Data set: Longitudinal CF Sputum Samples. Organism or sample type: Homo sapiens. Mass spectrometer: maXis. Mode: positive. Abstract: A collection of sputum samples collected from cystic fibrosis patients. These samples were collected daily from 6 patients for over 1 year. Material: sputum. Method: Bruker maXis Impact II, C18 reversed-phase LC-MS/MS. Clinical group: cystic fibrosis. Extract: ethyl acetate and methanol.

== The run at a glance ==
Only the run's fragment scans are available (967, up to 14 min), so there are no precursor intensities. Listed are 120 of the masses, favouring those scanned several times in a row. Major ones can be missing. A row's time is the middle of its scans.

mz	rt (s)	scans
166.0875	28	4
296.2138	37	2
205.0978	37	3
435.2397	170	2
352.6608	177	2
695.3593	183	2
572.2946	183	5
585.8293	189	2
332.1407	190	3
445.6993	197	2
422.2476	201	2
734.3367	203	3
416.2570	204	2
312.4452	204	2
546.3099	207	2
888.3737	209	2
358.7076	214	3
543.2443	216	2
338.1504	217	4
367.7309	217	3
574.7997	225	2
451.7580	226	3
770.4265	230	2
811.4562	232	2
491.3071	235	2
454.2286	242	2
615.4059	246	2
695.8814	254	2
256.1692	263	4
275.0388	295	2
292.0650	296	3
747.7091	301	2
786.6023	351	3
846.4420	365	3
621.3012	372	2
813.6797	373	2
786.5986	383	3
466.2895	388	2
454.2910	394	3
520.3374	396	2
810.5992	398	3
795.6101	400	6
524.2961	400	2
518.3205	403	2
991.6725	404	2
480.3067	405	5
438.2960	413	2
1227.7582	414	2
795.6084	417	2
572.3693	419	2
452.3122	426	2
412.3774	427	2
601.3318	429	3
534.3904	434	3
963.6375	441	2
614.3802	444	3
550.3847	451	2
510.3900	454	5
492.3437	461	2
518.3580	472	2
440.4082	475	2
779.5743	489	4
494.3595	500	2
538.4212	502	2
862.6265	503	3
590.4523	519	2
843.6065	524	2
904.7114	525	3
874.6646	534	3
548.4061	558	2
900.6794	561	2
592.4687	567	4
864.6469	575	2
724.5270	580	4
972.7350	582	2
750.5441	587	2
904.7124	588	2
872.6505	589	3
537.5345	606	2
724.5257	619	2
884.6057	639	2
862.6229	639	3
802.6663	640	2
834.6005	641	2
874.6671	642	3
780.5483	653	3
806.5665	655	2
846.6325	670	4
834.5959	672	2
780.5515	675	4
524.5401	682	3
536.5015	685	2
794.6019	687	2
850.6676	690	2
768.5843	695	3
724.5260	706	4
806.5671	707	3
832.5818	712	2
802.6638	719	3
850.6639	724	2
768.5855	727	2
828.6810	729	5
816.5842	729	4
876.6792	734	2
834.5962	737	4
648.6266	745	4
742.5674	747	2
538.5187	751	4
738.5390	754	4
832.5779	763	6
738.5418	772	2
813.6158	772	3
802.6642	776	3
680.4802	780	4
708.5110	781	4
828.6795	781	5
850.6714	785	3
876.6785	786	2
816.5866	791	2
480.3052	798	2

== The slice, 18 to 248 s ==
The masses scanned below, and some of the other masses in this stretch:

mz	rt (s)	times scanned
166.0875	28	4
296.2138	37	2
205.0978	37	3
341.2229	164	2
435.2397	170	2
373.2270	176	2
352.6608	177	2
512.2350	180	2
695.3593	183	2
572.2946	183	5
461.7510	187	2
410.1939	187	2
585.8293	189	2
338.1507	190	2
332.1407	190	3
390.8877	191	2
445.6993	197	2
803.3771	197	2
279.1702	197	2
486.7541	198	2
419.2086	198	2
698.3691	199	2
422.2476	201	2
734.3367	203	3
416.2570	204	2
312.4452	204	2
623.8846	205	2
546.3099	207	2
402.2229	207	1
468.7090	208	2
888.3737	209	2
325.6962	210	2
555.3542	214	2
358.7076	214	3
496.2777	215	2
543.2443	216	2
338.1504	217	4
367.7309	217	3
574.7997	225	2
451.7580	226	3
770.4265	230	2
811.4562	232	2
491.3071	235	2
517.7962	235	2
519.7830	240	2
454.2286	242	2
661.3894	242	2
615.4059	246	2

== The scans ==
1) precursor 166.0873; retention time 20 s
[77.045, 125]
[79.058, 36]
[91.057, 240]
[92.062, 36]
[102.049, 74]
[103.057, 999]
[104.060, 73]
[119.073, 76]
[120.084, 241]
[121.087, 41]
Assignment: Best ion formula, uncertain: C9H12NO2+. Much of the strong signal is not assigned to this ion.

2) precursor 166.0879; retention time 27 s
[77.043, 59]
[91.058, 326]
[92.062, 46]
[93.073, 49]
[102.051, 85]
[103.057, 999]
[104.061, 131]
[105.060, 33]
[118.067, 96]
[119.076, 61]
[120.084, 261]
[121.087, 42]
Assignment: Best ion formula, uncertain: C9H12NO2+. Much of the strong signal is not assigned to this ion.

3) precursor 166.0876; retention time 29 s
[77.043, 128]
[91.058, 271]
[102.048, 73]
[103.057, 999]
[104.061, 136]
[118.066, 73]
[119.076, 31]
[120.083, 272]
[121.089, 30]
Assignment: Best ion formula, uncertain: C9H12NO2+. Much of the strong signal is not assigned to this ion.

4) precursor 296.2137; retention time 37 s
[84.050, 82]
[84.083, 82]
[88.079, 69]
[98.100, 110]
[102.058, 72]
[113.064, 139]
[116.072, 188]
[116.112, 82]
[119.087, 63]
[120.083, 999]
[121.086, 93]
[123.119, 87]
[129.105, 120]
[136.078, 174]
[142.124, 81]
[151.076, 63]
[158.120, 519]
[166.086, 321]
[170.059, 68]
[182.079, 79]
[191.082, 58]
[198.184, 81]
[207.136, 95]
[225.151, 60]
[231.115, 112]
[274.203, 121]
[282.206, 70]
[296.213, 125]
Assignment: By mass alone: 129.105 C6H13N2O+, 123.119 C9H15+, 119.087 C9H11+, 84.083 C5H10N+. Formula: undetermined. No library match.

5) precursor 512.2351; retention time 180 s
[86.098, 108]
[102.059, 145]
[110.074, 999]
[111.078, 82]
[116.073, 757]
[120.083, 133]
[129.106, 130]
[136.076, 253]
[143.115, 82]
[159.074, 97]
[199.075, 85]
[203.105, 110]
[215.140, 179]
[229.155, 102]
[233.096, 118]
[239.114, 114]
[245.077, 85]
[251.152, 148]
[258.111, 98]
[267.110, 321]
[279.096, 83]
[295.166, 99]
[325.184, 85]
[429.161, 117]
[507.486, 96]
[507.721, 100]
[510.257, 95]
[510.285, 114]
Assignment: By mass alone: 116.073 C5H10NO2+, 86.098 C5H12N+. Formula: undetermined. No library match.

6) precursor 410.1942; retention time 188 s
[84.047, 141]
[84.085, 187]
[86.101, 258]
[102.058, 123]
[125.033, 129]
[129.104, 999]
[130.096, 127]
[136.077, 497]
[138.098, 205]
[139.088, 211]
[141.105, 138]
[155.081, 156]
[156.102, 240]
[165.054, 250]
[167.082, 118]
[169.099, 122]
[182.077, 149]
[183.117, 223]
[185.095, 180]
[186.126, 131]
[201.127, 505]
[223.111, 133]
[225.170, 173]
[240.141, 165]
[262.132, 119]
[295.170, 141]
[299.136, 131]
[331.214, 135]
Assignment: Likely formula C19H27N3O7 ([M+H]+, ion C19H28N3O7+). This scan alone may not settle the call. (p = 0.77).
Candidates for C19H27N3O7 [M+H]+, with the chance of each: Glu-Val-Tyr, CC(C)C(NC(=O)C(N)CCC(=O)O)C(=O)NC(Cc1ccc(O)cc1)C(=O)O (6%) | Val-Glu-Tyr, CC(C)C(N)C(=O)NC(CCC(=O)O)C(=O)NC(Cc1ccc(O)cc1)C(=O)O (4%) | none of these (90%)
Peak assignments: 240.141 = C16H18NO+ loss of C3H10N2O6 | 186.126 = C8H16N3O2+ | 185.095 = C8H13N2O3+ | 183.117 = C14H15+ | 182.077 = C4H12N3O5+ | 169.099 = C8H13N2O2+ | 167.082 = C8H11N2O2+ | 156.102 = C8H14NO2+ | 155.081 = C7H11N2O2+ | 139.088 = C7H11N2O+ | 136.077 = C8H10NO+ | 129.104 = C6H13N2O+ | 84.047 = C4H6NO+

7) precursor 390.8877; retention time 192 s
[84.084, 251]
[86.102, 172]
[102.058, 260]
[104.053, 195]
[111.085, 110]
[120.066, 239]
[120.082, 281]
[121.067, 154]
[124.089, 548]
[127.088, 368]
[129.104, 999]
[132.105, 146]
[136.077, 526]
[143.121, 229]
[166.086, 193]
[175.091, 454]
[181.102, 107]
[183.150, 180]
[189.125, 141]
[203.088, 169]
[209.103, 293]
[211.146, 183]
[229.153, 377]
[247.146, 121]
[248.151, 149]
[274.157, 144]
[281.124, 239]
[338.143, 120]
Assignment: By mass alone: 120.066 C4H10NO3+. Formula: undetermined. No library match.

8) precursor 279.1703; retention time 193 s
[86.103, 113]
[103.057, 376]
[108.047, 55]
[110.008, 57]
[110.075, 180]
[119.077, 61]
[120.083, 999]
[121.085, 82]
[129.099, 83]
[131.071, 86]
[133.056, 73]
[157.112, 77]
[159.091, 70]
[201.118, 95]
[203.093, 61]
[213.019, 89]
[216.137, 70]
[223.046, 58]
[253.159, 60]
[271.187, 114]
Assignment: Likely formula C15H22N2O3 ([M+H]+, ion C15H23N2O3+). Much of the strong signal is not assigned to this ion.

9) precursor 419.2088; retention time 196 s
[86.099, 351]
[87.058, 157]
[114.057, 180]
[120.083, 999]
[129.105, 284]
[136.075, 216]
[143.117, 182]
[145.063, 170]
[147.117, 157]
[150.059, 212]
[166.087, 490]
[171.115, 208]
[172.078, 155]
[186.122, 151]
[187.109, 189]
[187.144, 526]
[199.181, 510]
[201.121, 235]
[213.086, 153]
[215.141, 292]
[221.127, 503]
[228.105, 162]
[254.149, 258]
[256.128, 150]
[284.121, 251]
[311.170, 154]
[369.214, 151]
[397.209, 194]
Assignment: By mass alone: 129.105 C6H13N2O+, 114.057 C5H8NO2+, 87.058 C3H7N2O+. Formula: undetermined. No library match.

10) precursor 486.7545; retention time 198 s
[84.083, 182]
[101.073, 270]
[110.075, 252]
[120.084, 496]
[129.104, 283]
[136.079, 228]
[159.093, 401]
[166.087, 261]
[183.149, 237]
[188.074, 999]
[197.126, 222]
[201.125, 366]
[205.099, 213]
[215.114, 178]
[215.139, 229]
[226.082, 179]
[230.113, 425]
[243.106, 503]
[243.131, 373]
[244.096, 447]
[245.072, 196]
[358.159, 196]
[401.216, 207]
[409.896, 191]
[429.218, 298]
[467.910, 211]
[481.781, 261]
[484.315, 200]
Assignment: By mass alone: 101.073 C4H9N2O+, 84.083 C5H10N+. Often a marker: 84.083 (lysine or pipecolate immonium); isomers are possible. Formula: undetermined. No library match.

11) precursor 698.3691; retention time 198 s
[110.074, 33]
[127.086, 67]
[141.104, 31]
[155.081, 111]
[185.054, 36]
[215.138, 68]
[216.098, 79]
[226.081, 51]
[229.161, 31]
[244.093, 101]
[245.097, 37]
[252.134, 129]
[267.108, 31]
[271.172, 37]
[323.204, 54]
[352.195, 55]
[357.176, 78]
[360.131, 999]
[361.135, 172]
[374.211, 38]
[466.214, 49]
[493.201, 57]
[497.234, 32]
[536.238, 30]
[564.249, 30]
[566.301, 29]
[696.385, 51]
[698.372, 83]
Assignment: Best ion formula, uncertain: C31H52N7O11+. This scan alone may not settle the call. (p = 0.73).
Peak assignments: 698.372 = C31H52N7O11+ (precursor) | 493.201 = C21H29N6O8+

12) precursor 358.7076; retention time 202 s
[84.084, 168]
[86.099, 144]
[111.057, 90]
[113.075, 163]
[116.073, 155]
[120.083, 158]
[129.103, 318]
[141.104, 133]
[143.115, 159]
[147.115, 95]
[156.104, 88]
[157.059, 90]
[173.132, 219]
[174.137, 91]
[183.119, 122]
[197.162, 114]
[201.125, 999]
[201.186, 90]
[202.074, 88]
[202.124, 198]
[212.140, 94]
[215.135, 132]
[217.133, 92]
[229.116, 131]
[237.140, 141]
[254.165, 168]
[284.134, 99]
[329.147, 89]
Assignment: By mass alone: 156.104 C8H14NO2+, 116.073 C5H10NO2+, 111.057 C5H7N2O+. Formula: undetermined. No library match.

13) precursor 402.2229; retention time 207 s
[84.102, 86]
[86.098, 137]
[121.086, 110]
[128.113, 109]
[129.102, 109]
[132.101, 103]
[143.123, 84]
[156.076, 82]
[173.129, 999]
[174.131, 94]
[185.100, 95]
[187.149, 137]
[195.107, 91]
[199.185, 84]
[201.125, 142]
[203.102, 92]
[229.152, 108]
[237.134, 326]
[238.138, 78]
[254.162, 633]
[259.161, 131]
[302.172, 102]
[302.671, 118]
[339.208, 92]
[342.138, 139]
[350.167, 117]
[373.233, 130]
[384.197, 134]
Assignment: Best ion formula, uncertain: C18H32N3O7+. This scan alone may not settle the call. (p = 0.78).
Peak assignments: 302.172 = C13H24N3O5+ loss of C5H8O2 | 254.162 = C10H24NO6+ loss of C8H8N2O | 237.134 = C10H21O6+ loss of C8H11N3O | 203.102 = C8H15N2O4+ loss of C10H17NO3 | 201.125 = C9H17N2O3+ | 187.149 = C14H19+ | 173.129 = C8H17N2O2+ | 156.076 = C6H10N3O2+ | 132.101 = C6H14NO2+ | 129.102 = C6H13N2O+ | 121.086 = C5H13O3+ | 86.098 = C5H12N+

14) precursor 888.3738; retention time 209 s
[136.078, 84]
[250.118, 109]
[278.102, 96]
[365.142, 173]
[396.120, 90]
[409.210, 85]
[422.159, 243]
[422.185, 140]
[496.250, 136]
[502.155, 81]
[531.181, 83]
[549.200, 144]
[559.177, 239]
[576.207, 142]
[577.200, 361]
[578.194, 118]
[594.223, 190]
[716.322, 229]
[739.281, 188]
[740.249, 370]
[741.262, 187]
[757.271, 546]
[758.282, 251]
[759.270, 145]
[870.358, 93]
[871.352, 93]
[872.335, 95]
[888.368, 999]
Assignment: Likely formula C39H53N9O15 ([M+H]+, ion C39H54N9O15+). This scan alone may not settle the call. (p = 0.75).
Candidates for C39H53N9O15 [M+H]+, with the chance of each: CC(C)CC(NC(=O)C(Cc1ccc(O)cc1)NC(=O)C(CC(N)=O)NC(=O)C(N)CO)C(=O)NC(Cc1ccc(O)cc1)C(=O)NC(CC(=O)O)C(=O)NC(CC(N)=O)C(=O)O (in silico) (10%) | none of these (90%)
Peak assignments: 888.368 = C39H54N9O15+ (precursor) | 871.352 = C39H51N8O15+ loss of NH3 | 870.358 = C39H52N9O14+ loss of H2O | 757.271 = C34H41N6O14+ loss of C5H13N3O

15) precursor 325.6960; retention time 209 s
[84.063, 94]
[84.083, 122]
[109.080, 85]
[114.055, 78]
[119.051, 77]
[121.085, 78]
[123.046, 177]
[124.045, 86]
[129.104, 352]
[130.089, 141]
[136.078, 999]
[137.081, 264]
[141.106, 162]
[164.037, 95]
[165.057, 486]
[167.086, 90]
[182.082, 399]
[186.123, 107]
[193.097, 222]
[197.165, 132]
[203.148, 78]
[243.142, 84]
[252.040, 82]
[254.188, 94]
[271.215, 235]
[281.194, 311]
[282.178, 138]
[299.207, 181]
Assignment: By mass alone: 121.085 C5H13O3+, 84.083 C5H10N+. Formula: undetermined. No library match.

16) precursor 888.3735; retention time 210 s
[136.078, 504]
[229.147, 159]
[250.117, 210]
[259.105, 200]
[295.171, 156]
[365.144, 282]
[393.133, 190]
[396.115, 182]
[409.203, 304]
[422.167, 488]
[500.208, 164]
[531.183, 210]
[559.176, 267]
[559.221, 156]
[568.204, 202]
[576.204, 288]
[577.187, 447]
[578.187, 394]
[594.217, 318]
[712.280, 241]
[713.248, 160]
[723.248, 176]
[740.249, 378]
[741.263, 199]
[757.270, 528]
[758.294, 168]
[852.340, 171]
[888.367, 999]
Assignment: Likely formula C39H53N9O15 ([M+H]+, ion C39H54N9O15+). This scan alone may not settle the call. (p = 0.73).
Candidates for C39H53N9O15 [M+H]+, with the chance of each: CC(C)CC(NC(=O)C(Cc1ccc(O)cc1)NC(=O)C(CC(N)=O)NC(=O)C(N)CO)C(=O)NC(Cc1ccc(O)cc1)C(=O)NC(CC(=O)O)C(=O)NC(CC(N)=O)C(=O)O (in silico) (10%) | none of these (90%)
Peak assignments: 888.367 = C39H54N9O15+ (precursor) | 757.270 = C34H41N6O14+ loss of C5H13N3O

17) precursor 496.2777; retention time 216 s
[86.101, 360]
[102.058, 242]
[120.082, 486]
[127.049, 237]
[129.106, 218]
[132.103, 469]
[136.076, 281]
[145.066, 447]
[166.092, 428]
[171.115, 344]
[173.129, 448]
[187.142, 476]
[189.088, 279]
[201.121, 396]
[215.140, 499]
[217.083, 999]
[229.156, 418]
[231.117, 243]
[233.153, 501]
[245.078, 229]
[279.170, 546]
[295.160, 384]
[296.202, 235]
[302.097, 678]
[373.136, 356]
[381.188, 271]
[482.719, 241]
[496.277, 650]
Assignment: Best ion formula, uncertain: C26H42NO6S+. The call may need more than this one scan.

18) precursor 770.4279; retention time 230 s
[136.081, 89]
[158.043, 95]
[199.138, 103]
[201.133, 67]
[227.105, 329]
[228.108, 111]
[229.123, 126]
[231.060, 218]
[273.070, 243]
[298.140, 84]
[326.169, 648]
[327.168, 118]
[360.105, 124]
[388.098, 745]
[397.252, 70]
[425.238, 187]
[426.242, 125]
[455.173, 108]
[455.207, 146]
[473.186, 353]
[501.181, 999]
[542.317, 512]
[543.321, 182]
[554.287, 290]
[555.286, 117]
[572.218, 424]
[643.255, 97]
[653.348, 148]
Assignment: Likely formula C35H59N7O12 ([M+H]+, ion C35H60N7O12+). This scan alone may not settle the call. (p = 0.82).
Peak assignments: 572.218 = C23H34N5O12+ loss of C12H26N2 | 501.181 = C20H29N4O11+ | 455.207 = C21H31N2O9+

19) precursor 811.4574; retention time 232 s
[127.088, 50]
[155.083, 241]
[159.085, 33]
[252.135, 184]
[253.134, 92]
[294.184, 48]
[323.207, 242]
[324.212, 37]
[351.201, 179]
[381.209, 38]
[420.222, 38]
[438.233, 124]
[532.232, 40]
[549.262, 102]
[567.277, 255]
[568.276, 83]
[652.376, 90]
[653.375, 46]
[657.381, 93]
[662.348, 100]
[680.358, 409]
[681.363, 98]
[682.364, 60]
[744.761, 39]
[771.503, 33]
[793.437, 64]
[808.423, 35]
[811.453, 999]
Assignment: Best ion formula, uncertain: C37H63N8O12+. (p = 0.59).
Peak assignments: 811.453 = C37H63N8O12+ (precursor) | 253.134 = C16H17N2O+ | 252.135 = C12H18N3O3+ | 155.083 = C7H11N2O2+ | 127.088 = C6H11N2O+

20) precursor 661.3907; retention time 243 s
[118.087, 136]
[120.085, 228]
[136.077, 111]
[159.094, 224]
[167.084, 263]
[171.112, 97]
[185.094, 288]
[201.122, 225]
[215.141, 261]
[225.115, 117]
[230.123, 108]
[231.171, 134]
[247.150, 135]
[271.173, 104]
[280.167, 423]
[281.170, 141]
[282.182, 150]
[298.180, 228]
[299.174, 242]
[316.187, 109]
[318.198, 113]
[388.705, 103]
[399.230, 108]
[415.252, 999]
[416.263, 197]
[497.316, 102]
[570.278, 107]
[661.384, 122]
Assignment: Likely formula C33H52N6O8 ([M+H]+, ion C33H53N6O8+). This scan alone may not settle the call. (p = 0.74).
Peak assignments: 318.198 = C21H24N3+ | 280.167 = C14H22N3O3+ | 231.171 = C11H23N2O3+ | 215.141 = C10H19N2O3+ | 185.094 = C8H13N2O3+ | 167.084 = C8H11N2O2+ | 136.077 = C8H10NO+ | 118.087 = C5H12NO2+

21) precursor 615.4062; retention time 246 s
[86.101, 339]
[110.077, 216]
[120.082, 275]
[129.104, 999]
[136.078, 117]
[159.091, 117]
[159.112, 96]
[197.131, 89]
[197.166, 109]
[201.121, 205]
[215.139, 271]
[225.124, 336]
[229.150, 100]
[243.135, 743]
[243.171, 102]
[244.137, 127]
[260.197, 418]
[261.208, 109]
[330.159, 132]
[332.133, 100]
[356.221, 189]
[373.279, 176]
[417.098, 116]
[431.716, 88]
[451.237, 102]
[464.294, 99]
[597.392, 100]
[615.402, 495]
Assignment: Best ion formula, uncertain: C29H55N6O8+. (p = 0.58).
Candidates for C29H54N6O8 [M+H]+, with the chance of each: CCC(C)C(N)C(=O)NC(CCC(=O)O)C(=O)NC(C(=O)NC(CCCCN)C(=O)NC(C(=O)O)C(C)CC)C(C)CC (in silico) (11%) | none of these (89%)
Peak assignments: 464.294 = C21H42N3O8+ loss of C8H13N3 | 356.221 = C17H30N3O5+ | 260.197 = C12H26N3O3+ | 243.171 = C12H23N2O3+ | 225.124 = C11H17N2O3+ | 215.139 = C10H19N2O3+ | 197.166 = C11H21N2O+ | 197.131 = C10H17N2O2+ | 159.091 = C10H11N2+ | 129.104 = C6H13N2O+ | 120.082 = C8H10N+

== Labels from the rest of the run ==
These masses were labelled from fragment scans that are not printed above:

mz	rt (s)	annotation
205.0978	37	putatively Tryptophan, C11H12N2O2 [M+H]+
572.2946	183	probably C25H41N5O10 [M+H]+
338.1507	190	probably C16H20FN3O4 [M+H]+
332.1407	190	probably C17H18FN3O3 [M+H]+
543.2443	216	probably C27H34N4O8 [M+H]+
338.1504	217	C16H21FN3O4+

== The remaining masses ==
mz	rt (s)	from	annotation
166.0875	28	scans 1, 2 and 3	tentatively C9H12NO2+ (the spectrum may be mixed)
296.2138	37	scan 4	unknown
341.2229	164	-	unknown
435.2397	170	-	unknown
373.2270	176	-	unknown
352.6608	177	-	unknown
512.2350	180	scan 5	unknown
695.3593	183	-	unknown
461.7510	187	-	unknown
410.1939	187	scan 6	probably C19H27N3O7 [M+H]+
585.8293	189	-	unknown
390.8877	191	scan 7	unknown
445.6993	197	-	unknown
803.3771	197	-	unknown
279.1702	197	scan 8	probably C15H22N2O3 [M+H]+ (the spectrum may be mixed)
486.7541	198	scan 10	unknown
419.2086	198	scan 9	unknown
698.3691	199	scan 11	tentatively C31H52N7O11+
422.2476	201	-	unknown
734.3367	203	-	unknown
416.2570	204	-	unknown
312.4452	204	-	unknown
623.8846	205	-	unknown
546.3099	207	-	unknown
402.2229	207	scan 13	tentatively C18H32N3O7+
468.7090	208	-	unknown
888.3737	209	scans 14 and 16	probably C39H53N9O15 [M+H]+
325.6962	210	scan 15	unknown
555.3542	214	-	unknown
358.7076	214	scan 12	unknown
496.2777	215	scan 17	tentatively C26H42NO6S+
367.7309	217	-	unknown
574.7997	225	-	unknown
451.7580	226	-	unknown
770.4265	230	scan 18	probably C35H59N7O12 [M+H]+
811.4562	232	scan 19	tentatively C37H63N8O12+
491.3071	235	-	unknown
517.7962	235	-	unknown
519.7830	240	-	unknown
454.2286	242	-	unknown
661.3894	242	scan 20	probably C33H52N6O8 [M+H]+
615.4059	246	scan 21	tentatively C29H55N6O8+